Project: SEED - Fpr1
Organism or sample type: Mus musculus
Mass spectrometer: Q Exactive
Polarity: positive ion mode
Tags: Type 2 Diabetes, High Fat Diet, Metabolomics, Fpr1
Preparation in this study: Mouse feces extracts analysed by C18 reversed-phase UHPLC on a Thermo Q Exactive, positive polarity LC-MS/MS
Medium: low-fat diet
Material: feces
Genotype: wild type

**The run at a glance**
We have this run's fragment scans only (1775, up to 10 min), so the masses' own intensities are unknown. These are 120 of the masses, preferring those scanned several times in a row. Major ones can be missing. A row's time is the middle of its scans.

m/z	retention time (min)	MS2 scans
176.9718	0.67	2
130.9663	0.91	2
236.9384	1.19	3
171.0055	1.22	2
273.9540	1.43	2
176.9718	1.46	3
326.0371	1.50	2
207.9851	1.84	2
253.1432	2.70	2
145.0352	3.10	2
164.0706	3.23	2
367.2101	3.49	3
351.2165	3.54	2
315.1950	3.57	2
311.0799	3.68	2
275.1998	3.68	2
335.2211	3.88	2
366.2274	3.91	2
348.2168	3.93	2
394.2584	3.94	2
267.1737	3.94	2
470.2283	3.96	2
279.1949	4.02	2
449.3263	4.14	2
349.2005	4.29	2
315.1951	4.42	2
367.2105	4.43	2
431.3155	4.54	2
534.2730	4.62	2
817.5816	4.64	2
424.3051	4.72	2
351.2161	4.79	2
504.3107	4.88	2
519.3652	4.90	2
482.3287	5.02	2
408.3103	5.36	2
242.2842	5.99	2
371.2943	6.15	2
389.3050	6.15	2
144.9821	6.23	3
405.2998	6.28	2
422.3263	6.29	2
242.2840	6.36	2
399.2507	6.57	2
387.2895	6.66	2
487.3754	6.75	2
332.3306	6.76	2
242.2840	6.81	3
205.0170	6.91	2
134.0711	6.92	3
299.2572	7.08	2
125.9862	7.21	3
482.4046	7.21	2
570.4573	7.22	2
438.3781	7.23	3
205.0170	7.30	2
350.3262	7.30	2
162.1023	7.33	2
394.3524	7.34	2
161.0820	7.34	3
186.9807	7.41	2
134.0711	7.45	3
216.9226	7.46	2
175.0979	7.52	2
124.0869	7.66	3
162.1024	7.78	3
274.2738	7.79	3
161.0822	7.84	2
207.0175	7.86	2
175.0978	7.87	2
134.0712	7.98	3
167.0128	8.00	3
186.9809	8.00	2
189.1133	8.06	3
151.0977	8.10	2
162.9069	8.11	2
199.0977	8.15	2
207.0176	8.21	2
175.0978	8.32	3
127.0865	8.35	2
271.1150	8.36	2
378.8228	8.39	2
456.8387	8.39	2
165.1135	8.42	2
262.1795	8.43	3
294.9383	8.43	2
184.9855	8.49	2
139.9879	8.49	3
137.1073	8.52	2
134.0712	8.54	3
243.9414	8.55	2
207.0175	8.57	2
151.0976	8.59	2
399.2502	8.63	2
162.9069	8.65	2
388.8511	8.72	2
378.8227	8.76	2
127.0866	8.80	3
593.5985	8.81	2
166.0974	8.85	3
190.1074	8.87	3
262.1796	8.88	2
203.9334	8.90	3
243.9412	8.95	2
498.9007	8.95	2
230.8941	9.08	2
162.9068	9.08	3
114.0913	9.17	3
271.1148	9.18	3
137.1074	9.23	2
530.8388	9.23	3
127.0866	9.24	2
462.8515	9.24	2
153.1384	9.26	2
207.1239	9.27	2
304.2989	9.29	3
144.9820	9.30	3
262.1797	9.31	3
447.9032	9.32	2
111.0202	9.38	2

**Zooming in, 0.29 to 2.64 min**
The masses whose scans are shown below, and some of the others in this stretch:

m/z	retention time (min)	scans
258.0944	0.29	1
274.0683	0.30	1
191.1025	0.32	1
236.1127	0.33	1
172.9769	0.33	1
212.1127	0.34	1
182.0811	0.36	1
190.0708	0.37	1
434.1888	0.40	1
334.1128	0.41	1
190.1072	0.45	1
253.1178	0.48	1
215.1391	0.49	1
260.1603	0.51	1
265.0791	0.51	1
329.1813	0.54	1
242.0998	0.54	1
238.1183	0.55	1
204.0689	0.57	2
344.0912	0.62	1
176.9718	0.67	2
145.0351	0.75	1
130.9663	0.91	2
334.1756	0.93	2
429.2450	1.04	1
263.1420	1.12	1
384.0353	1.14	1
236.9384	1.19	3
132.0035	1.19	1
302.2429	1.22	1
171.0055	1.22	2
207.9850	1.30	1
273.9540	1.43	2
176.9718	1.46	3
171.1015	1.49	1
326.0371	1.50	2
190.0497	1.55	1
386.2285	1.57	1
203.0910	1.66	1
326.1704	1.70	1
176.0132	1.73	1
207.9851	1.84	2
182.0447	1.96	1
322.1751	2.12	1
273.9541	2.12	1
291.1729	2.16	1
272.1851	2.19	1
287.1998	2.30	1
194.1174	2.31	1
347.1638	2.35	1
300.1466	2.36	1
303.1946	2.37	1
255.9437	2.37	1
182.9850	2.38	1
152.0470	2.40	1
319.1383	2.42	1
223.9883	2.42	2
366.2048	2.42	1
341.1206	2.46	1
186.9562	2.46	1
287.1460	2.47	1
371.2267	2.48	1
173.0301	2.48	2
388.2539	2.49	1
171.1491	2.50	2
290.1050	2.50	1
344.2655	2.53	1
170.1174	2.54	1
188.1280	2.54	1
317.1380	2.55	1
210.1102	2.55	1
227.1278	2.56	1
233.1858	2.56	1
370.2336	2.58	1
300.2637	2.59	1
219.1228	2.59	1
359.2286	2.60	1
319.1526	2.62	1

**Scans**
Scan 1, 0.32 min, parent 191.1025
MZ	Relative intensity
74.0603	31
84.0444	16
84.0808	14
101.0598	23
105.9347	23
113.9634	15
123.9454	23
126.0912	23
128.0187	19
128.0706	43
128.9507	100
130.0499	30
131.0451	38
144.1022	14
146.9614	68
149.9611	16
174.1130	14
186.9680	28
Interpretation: Best ion formula, uncertain: C7H15N2O4+. Much of the strong signal is not assigned to this ion.

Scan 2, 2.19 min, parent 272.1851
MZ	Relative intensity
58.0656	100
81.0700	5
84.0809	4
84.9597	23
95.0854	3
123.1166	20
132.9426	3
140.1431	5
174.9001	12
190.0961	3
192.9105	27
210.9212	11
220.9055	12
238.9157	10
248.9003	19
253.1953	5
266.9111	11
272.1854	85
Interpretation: C14H26NO4+; most likely C14H25NO4 as [M+H]+. No structure assigned.

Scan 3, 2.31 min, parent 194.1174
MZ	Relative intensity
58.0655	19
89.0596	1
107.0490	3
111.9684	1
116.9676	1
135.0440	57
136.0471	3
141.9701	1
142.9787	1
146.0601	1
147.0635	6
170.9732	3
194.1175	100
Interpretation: Tentatively (4-carboxyphenyl)methyl-trimethylazanium, C[N+](C)(C)Cc1ccc(C(=O)O)cc1 (C11H16NO2, [M]+).
Peak assignments:
194.1175 precursor
135.0440 C8H7O2+ (C3H9N lost)
107.0490 C7H7O+ (C4H9NO lost)
58.0655 C3H8N+
Ranked candidates for C11H16NO2 [M]+:
(4-carboxyphenyl)methyl-trimethylazanium, C[N+](C)(C)Cc1ccc(C(=O)O)cc1: 57%
(3-carboxyphenyl)methyl-trimethylazanium, C[N+](C)(C)Cc1cccc(C(=O)O)c1: 6%
not listed: 37%

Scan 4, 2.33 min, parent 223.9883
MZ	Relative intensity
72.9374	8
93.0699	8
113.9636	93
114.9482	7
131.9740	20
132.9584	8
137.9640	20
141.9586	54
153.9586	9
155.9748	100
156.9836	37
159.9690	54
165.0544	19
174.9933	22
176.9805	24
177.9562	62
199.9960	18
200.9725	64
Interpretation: Likely inorganic or metal-containing ion.

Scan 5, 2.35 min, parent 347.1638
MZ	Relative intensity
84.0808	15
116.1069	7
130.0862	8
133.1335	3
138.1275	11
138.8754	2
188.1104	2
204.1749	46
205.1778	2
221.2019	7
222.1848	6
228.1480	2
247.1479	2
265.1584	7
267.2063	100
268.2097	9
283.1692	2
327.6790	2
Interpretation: Candidate ion formulas, none certain: C15H27N2O5S+ 0.19. Mass differences fit SO3 to 267.2063. Fragments with one fitting formula: 138.1275 C9H16N+, 130.0862 C6H12NO2+, 116.1069 C6H14NO+, 84.0808 C5H10N+.

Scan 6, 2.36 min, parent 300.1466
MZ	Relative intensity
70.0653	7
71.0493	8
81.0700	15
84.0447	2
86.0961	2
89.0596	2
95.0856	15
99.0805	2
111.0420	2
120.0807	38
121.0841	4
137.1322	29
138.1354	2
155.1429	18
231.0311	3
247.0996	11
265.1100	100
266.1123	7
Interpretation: Best ion formula, uncertain: C11H26NO6S+.
Peak assignments:
265.1100 C11H21O5S+ (H2O + NH3 lost)
247.0996 C11H19O4S+ (2 H2O + NH3 lost)
155.1429 C10H19O+
137.1322 C10H17+
95.0856 C7H11+
81.0700 C6H9+
71.0493 C4H7O+

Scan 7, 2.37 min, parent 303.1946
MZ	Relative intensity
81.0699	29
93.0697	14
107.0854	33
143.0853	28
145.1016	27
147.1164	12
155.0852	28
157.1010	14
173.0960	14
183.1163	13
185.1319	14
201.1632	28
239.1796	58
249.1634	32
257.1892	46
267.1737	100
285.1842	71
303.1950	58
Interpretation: C19H27O3+; most likely C19H26O3 as [M+H]+. No structure assigned.
Peak assignments:
303.1950 precursor
285.1842 C19H25O2+ (H2O lost)
267.1737 C19H23O+ (2 H2O lost)
257.1892 C18H25O+ (CH2O2 lost)
249.1634 C19H21+ (3 H2O lost)
239.1796 C18H23+ (CH2O2 + H2O lost)
201.1632 C15H21+
185.1319 C14H17+
183.1163 C14H15+
173.0960 C12H13O+
157.1010 C12H13+
155.0852 C12H11+
147.1164 C11H15+
145.1016 C11H13+
143.0853 C11H11+
107.0854 C8H11+
93.0697 C7H9+
81.0699 C6H9+
Ranked candidates for C19H26O3 [M+H]+:
CC12CCC(O)CC1=CCC1C2CCC2(C)C(=O)C3OC3C12: 23%
CC12CCC(=O)CC1CCC1C3CCC(=O)C3(C=O)CCC12: 9%
CC12CCC3C(CCC4CC(=O)C5CC43CO5)C1CCC2=O: 9%
CC12CCC(=O)CC1CCC1C3CC4OCC3(CCC12)C4=O: 7%
CC12CCC3C(CC=C4CC(O)CCC43C)C1CC(=O)C2=O: 7%
not listed: 45%

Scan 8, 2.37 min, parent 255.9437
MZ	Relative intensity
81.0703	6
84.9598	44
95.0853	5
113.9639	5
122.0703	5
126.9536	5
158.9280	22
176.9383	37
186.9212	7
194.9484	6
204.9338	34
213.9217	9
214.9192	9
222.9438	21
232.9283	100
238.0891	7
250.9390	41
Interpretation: Likely inorganic or metal-containing ion.

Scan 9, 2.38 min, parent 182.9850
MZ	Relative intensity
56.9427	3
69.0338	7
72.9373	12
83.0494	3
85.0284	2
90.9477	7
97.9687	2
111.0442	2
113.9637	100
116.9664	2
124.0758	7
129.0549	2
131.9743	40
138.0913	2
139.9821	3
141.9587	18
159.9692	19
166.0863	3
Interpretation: Likely inorganic or metal-containing ion.

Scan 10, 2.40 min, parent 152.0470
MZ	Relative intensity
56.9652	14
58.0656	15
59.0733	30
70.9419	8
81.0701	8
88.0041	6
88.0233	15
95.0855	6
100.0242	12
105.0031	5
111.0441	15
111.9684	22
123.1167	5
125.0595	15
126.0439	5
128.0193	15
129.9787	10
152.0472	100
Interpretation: Fragments with one fitting formula: 111.0441 C6H7O2+, 58.0656 C3H8N+.

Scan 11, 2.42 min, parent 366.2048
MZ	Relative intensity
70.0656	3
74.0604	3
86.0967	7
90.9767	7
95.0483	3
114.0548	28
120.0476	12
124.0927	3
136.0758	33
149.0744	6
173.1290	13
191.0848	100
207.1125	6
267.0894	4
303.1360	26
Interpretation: Best ion formula, uncertain: C15H32N3O5S+. Another ion of the same compound would help confirm this.
Peak assignments:
173.1290 C8H17N2O2+
149.0744 C5H13N2OS+
136.0758 C8H10NO+
120.0476 C4H10NOS+
114.0548 C5H8NO2+
86.0967 C5H12N+

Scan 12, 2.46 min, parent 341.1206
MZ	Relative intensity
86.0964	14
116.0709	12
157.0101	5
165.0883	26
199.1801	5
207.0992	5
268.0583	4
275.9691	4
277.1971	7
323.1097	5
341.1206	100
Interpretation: Mass differences fit H2O to 323.1097, C6H8O6 to 165.0883. Fragments with one fitting formula: 116.0709 C5H10NO2+, 86.0964 C5H12N+. Often a marker: 86.0964 (leucine or isoleucine immonium); isomers are possible.

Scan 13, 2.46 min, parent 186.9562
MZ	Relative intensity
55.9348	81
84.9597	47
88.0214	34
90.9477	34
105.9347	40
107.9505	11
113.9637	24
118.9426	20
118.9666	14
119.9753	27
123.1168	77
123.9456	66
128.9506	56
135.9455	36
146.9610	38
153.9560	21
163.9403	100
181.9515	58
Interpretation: Likely inorganic or metal-containing ion.

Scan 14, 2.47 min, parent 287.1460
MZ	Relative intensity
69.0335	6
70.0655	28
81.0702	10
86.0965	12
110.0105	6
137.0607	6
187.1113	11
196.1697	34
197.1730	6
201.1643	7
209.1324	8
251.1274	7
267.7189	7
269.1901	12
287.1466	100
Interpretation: Fragments with one fitting formula: 86.0965 C5H12N+, 81.0702 C6H9+, 70.0655 C4H8N+, 69.0335 C4H5O+. Often a marker: 86.0965 (leucine or isoleucine immonium), 70.0655 (proline immonium); isomers are possible.

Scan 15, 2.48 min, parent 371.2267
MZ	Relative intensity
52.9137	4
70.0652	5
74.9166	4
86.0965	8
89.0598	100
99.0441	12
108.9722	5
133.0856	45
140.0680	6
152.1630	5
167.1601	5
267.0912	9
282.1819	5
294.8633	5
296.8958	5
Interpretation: Best ion formula, uncertain: C16H35O9+. Another ion of the same compound would help confirm this.
Peak assignments:
133.0856 C6H13O3+
99.0441 C5H7O2+
89.0598 C4H9O2+

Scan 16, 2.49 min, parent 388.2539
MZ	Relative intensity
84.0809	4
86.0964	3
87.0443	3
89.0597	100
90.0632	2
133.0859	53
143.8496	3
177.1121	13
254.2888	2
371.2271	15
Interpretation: Likely Octaethylene glycol, OCCOCCOCCOCCOCCOCCOCCOCCO (C16H34O9, [M+NH4]+). Likely class: Organooxygen compounds.
Peak assignments:
371.2271 C16H35O9+ (NH3 lost)
177.1121 C8H17O4+ (*CCOCCOCCOCCO)
133.0859 C6H13O3+ (*CCOCCOCCO)
89.0597 C4H9O2+ (*CCOCCO)
Ranked candidates for C16H34O9 [M+NH4]+:
Octaethylene glycol, OCCOCCOCCOCCOCCOCCOCCOCCO: 90%
not listed: 10%

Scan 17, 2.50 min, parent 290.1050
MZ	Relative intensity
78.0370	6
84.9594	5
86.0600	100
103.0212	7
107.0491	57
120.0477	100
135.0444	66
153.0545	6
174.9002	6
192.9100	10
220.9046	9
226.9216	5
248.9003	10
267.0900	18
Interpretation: Candidate ion formulas, none certain: C12H20NO5S+ 0.40. Fragments with one fitting formula: 153.0545 C8H9O3+, 107.0491 C7H7O+, 86.0600 C4H8NO+.

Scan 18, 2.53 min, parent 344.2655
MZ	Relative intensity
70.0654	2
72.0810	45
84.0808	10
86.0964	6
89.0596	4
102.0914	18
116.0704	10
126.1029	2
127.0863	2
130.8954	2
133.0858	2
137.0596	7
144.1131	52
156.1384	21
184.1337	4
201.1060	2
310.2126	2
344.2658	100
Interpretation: Candidate ion formulas, none certain: C16H34N5O3+ 0.68. If right, neutral C16H33N5O3, [M+H]+. Under C16H34N5O3+: peaks explained: 184.1337 C10H18NO2+, 156.1384 C9H18NO+, 144.1131 C6H14N3O+, 137.0596 C8H9O2+, 127.0863 C6H11N2O+, 116.0704 C5H10NO2+, 102.0914 C5H12NO+, 86.0964 C5H12N+, 84.0808 C5H10N+, 72.0810 C4H10N+, 70.0654 C4H8N+.

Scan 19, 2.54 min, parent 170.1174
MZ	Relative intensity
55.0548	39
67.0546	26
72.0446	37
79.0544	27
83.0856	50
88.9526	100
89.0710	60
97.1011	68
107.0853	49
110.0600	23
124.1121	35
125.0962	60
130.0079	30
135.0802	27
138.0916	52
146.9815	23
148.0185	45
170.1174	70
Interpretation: Ion formula C9H16NO2+; adduct and structure open.
Peak assignments:
170.1174 precursor
138.0916 C8H12NO+ (CH4O lost)
135.0802 C9H11O+ (H2O + NH3 lost)
125.0962 C8H13O+ (CH3NO lost)
124.1121 C8H14N+ (CH2O2 lost)
110.0600 C6H8NO+ (C3H8O lost)
107.0853 C8H11+ (CH5NO2 lost)
97.1011 C7H13+ (C2H3NO2 lost)
83.0856 C6H11+ (C3H5NO2 lost)
79.0544 C6H7+ (C3H9NO2 lost)
72.0446 C3H6NO+ (C6H10O lost)
67.0546 C5H7+
55.0548 C4H7+

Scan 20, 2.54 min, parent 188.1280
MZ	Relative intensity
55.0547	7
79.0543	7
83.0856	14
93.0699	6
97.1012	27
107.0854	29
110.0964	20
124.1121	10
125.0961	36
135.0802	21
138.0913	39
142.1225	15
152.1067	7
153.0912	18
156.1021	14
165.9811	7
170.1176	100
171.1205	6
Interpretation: Tentatively 9-amino-9-oxononanoic acid, NC(=O)CCCCCCCC(=O)O (C9H17NO3, [M+H]+). Likely class: Fatty Acyls.
Peak assignments:
170.1176 C9H16NO2+ (H2O lost)
156.1021 C8H14NO2+ (CH4O lost)
153.0912 C9H13O2+ (H2O + NH3 lost)
152.1067 C9H14NO+ (2 H2O lost)
142.1225 C8H16NO+ (CH2O2 lost)
138.0913 C8H12NO+
135.0802 C9H11O+ (2 H2O + NH3 lost)
125.0961 C8H13O+ (CH5NO2 lost)
124.1121 C8H14N+ (CH2O2 + H2O lost)
110.0964 C7H12N+ (C2H6O3 lost)
107.0854 C8H11+
97.1012 C7H13+ (C2H5NO3 lost)
93.0699 C7H9+
83.0856 C6H11+
79.0543 C6H7+
55.0547 C4H7+
Ranked candidates for C9H17NO3 [M+H]+:
9-amino-9-oxononanoic acid, NC(=O)CCCCCCCC(=O)O: 50%
8-amino-7-oxononanoic acid, CC(N)C(=O)CCCCCC(=O)O: 7%
8-amino-2-methyl-8-oxooctanoic acid, CC(CCCCCC(N)=O)C(=O)O: 5%
not listed: 38%

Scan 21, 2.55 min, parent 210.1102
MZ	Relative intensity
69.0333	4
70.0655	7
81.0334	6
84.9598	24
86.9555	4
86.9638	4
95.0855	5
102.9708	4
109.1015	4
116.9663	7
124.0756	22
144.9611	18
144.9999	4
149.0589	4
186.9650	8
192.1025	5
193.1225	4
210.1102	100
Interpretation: Comes out with scan 20, and the two masses fit one molecule, C9H17NO3, as [M+H]+ there and [M+Na]+ here. Going by this scan only: Likely inorganic or metal-containing ion. This scan alone may not settle the call.

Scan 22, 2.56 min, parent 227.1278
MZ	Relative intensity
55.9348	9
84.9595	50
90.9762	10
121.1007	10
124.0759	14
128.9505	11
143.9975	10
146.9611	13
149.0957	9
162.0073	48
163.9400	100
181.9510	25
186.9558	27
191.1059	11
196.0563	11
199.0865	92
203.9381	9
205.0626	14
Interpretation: Ion formula C12H19O4+; adduct and structure open. This scan alone may not settle the call. Much of the strong signal is not assigned to this ion.

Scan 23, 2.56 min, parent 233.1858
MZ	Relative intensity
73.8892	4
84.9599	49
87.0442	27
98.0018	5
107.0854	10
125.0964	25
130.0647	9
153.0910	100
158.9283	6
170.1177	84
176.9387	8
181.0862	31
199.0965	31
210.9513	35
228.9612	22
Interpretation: Best ion formula, uncertain: C11H25N2O3+. Much of the strong signal is not assigned to this ion.

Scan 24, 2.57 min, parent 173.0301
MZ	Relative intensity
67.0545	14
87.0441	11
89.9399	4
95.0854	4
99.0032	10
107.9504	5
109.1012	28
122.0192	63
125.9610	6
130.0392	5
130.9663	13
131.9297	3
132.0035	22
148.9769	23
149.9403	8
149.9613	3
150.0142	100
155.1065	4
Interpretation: Likely inorganic or metal-containing ion. This scan alone may not settle the call.

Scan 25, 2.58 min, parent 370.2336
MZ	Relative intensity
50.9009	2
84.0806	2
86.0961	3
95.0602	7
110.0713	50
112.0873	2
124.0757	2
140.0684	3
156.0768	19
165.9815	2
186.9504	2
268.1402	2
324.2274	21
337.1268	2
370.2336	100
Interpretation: Best ion formula, uncertain: C18H32N3O5+. Likely class: Carboxylic acids and derivatives.
Peak assignments:
370.2336 precursor
324.2274 C17H30N3O3+ (CH2O2 lost)
156.0768 C6H10N3O2+
112.0873 C5H10N3+
110.0713 C5H8N3+
95.0602 C5H7N2+
86.0961 C5H12N+

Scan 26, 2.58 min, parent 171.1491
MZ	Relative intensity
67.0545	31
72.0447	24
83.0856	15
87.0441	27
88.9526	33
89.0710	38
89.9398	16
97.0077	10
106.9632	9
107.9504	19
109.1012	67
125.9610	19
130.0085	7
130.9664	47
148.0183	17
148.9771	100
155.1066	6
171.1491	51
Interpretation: Best ion formula, uncertain: C9H19N2O+. This scan alone may not settle the call. Much of the strong signal is not assigned to this ion.

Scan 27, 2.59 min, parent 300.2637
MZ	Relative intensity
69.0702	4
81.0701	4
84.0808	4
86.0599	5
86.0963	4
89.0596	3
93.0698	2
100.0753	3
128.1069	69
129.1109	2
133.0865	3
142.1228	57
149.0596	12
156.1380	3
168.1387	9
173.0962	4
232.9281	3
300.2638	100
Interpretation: Ion formula C16H34N3O2+; adduct and structure open.
Peak assignments:
300.2638 precursor
168.1387 C10H18NO+
149.0596 C9H9O2+
142.1228 C8H16NO+
128.1069 C7H14NO+
100.0753 C5H10NO+
86.0963 C5H12N+
86.0599 C4H8NO+
84.0808 C5H10N+
81.0701 C6H9+
69.0702 C5H9+

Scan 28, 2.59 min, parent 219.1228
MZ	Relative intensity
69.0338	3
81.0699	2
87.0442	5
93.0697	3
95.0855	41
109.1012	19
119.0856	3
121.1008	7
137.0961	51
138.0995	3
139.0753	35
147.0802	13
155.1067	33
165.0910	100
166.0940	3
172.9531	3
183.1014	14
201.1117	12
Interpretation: C10H19O5+; most likely C10H18O5 as [M+H]+. No structure assigned.
Peak assignments:
201.1117 C10H17O4+ (H2O lost)
183.1014 C10H15O3+ (2 H2O lost)
165.0910 C10H13O2+ (3 H2O lost)
155.1067 C9H15O2+ (CH2O2 + H2O lost)
147.0802 C10H11O+
139.0753 C8H11O2+
137.0961 C9H13O+
121.1008 C9H13+
109.1012 C8H13+
95.0855 C7H11+
87.0442 C4H7O2+
Ranked candidates for C10H18O5 [M+H]+:
Hydroxysebacic acid, O=C(O)CCCCCCC(O)CC(=O)O: 6%
5-Hydroxysebacate, O=C(O)CCCCC(O)CCCC(=O)O: 4%
not listed: 90%

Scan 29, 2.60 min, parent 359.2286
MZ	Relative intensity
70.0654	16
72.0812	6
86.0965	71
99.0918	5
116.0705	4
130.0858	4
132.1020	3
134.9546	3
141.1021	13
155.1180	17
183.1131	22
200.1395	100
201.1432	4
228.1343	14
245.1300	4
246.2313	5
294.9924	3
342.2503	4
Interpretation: Tentatively Asn-Leu-Ile, CCC(C)C(NC(=O)C(CC(C)C)NC(=O)C(N)CC(N)=O)C(=O)O or a related isomer (C16H30N4O5, [M+H]+).
Peak assignments:
228.1343 C10H18N3O3+
200.1395 C9H18N3O2+
183.1131 C9H15N2O2+
155.1180 C8H15N2O+
141.1021 C7H13N2O+
116.0705 C5H10NO2+
99.0918 C5H11N2+
86.0965 C5H12N+
72.0812 C4H10N+
70.0654 C4H8N+

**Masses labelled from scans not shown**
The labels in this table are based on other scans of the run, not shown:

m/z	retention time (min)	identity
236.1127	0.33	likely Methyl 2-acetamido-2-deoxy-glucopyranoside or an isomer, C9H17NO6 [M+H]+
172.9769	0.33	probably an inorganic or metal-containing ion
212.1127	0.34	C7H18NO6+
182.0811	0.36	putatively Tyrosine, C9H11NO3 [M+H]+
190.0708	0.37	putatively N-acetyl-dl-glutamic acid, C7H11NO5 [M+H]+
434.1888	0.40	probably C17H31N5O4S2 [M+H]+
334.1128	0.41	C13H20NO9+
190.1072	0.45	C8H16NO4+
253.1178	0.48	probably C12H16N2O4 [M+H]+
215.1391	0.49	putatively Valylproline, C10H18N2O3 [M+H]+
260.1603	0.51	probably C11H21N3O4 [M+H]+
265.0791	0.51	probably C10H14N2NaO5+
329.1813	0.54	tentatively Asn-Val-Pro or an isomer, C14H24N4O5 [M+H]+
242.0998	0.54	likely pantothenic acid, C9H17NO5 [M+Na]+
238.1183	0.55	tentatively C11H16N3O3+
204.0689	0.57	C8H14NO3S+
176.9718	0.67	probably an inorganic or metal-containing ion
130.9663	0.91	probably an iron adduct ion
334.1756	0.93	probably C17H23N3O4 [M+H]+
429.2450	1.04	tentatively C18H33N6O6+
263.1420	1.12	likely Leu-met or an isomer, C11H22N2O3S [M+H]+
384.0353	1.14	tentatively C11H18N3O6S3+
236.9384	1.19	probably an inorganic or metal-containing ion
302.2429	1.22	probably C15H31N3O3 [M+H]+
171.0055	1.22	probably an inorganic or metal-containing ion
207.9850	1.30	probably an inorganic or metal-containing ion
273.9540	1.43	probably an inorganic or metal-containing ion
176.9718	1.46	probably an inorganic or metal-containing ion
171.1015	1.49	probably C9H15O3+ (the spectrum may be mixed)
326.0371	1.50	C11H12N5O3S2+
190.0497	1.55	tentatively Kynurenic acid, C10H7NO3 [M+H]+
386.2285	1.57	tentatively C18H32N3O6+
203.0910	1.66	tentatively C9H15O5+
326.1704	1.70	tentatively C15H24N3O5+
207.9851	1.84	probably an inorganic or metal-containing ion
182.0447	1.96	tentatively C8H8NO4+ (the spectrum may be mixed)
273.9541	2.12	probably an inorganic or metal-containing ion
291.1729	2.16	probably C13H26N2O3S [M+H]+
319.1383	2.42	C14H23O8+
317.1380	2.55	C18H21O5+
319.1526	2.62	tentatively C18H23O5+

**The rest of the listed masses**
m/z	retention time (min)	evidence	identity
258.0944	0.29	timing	probably [M+Na]+ of the molecule that gives 236.1127 (likely Methyl 2-acetamido-2-deoxy-glucopyranoside or an isomer)
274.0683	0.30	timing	probably [M+K]+ of the molecule that gives 236.1127 (likely Methyl 2-acetamido-2-deoxy-glucopyranoside or an isomer)
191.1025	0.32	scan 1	tentatively C7H15N2O4+ (the spectrum may be mixed)
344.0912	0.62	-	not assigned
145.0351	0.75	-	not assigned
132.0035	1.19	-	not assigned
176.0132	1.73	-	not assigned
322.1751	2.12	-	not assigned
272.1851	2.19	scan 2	probably C14H25NO4 [M+H]+
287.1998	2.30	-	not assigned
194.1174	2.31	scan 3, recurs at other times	tentatively (4-carboxyphenyl)methyl-trimethylazanium, C11H16NO2 [M]+, usually a lab contaminant (perhaps background, or a peak's tail)
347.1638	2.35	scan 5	not assigned
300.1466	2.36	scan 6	tentatively C11H26NO6S+
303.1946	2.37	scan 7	probably C19H26O3 [M+H]+
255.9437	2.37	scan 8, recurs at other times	probably an inorganic or metal-containing ion (perhaps background, or a peak's tail)
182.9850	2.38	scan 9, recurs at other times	probably an inorganic or metal-containing ion (perhaps background, or a peak's tail)
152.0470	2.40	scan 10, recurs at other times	not assigned (perhaps background, or a peak's tail)
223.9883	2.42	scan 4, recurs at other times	probably an inorganic or metal-containing ion (perhaps background, or a peak's tail)
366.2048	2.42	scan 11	tentatively C15H32N3O5S+
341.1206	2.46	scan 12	not assigned
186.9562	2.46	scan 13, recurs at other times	probably an inorganic or metal-containing ion (perhaps background, or a peak's tail)
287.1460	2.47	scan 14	not assigned
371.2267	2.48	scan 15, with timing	probably [M+H]+ of the molecule that gives 388.2539 (likely Octaethylene glycol), usually a lab contaminant
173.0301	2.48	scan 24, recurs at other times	probably an inorganic or metal-containing ion (perhaps background, or a peak's tail)
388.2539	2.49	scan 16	likely Octaethylene glycol, C16H34O9 [M+NH4]+, usually a lab contaminant
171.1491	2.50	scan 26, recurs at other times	tentatively C9H19N2O+ (the spectrum may be mixed) (perhaps background, or a peak's tail)
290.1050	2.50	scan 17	not assigned
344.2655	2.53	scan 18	not assigned
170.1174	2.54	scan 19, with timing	probably [M+H-H2O]+ of the molecule that gives 188.1280 (tentatively 9-amino-9-oxononanoic acid)
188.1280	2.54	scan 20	tentatively 9-amino-9-oxononanoic acid, C9H17NO3 [M+H]+
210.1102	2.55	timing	probably [M+Na]+ of the molecule that gives 188.1280 (tentatively 9-amino-9-oxononanoic acid)
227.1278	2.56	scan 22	probably C12H19O4+ (the spectrum may be mixed)
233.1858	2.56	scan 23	tentatively C11H25N2O3+ (the spectrum may be mixed)
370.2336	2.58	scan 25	tentatively C18H32N3O5+
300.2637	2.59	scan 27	C16H34N3O2+
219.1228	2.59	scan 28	probably C10H18O5 [M+H]+
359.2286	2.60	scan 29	tentatively Asn-Leu-Ile or an isomer, C16H30N4O5 [M+H]+

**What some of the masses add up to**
- At 0.33 min, 3 masses probably come from one molecule, likely Methyl 2-acetamido-2-deoxy-glucopyranoside or an isomer (C9H17NO6): 236.1127 [M+H]+, 258.0944 [M+Na]+ and 274.0683 [M+K]+.
- At 2.49 min, 2 masses probably come from one molecule, likely Octaethylene glycol (C16H34O9), usually a lab contaminant: 388.2539 [M+NH4]+ and 371.2267 [M+H]+.
- At 2.54 min, 3 masses probably come from one molecule, tentatively 9-amino-9-oxononanoic acid (C9H17NO3): 188.1280 [M+H]+, 210.1102 [M+Na]+ and 170.1174 [M+H-H2O]+.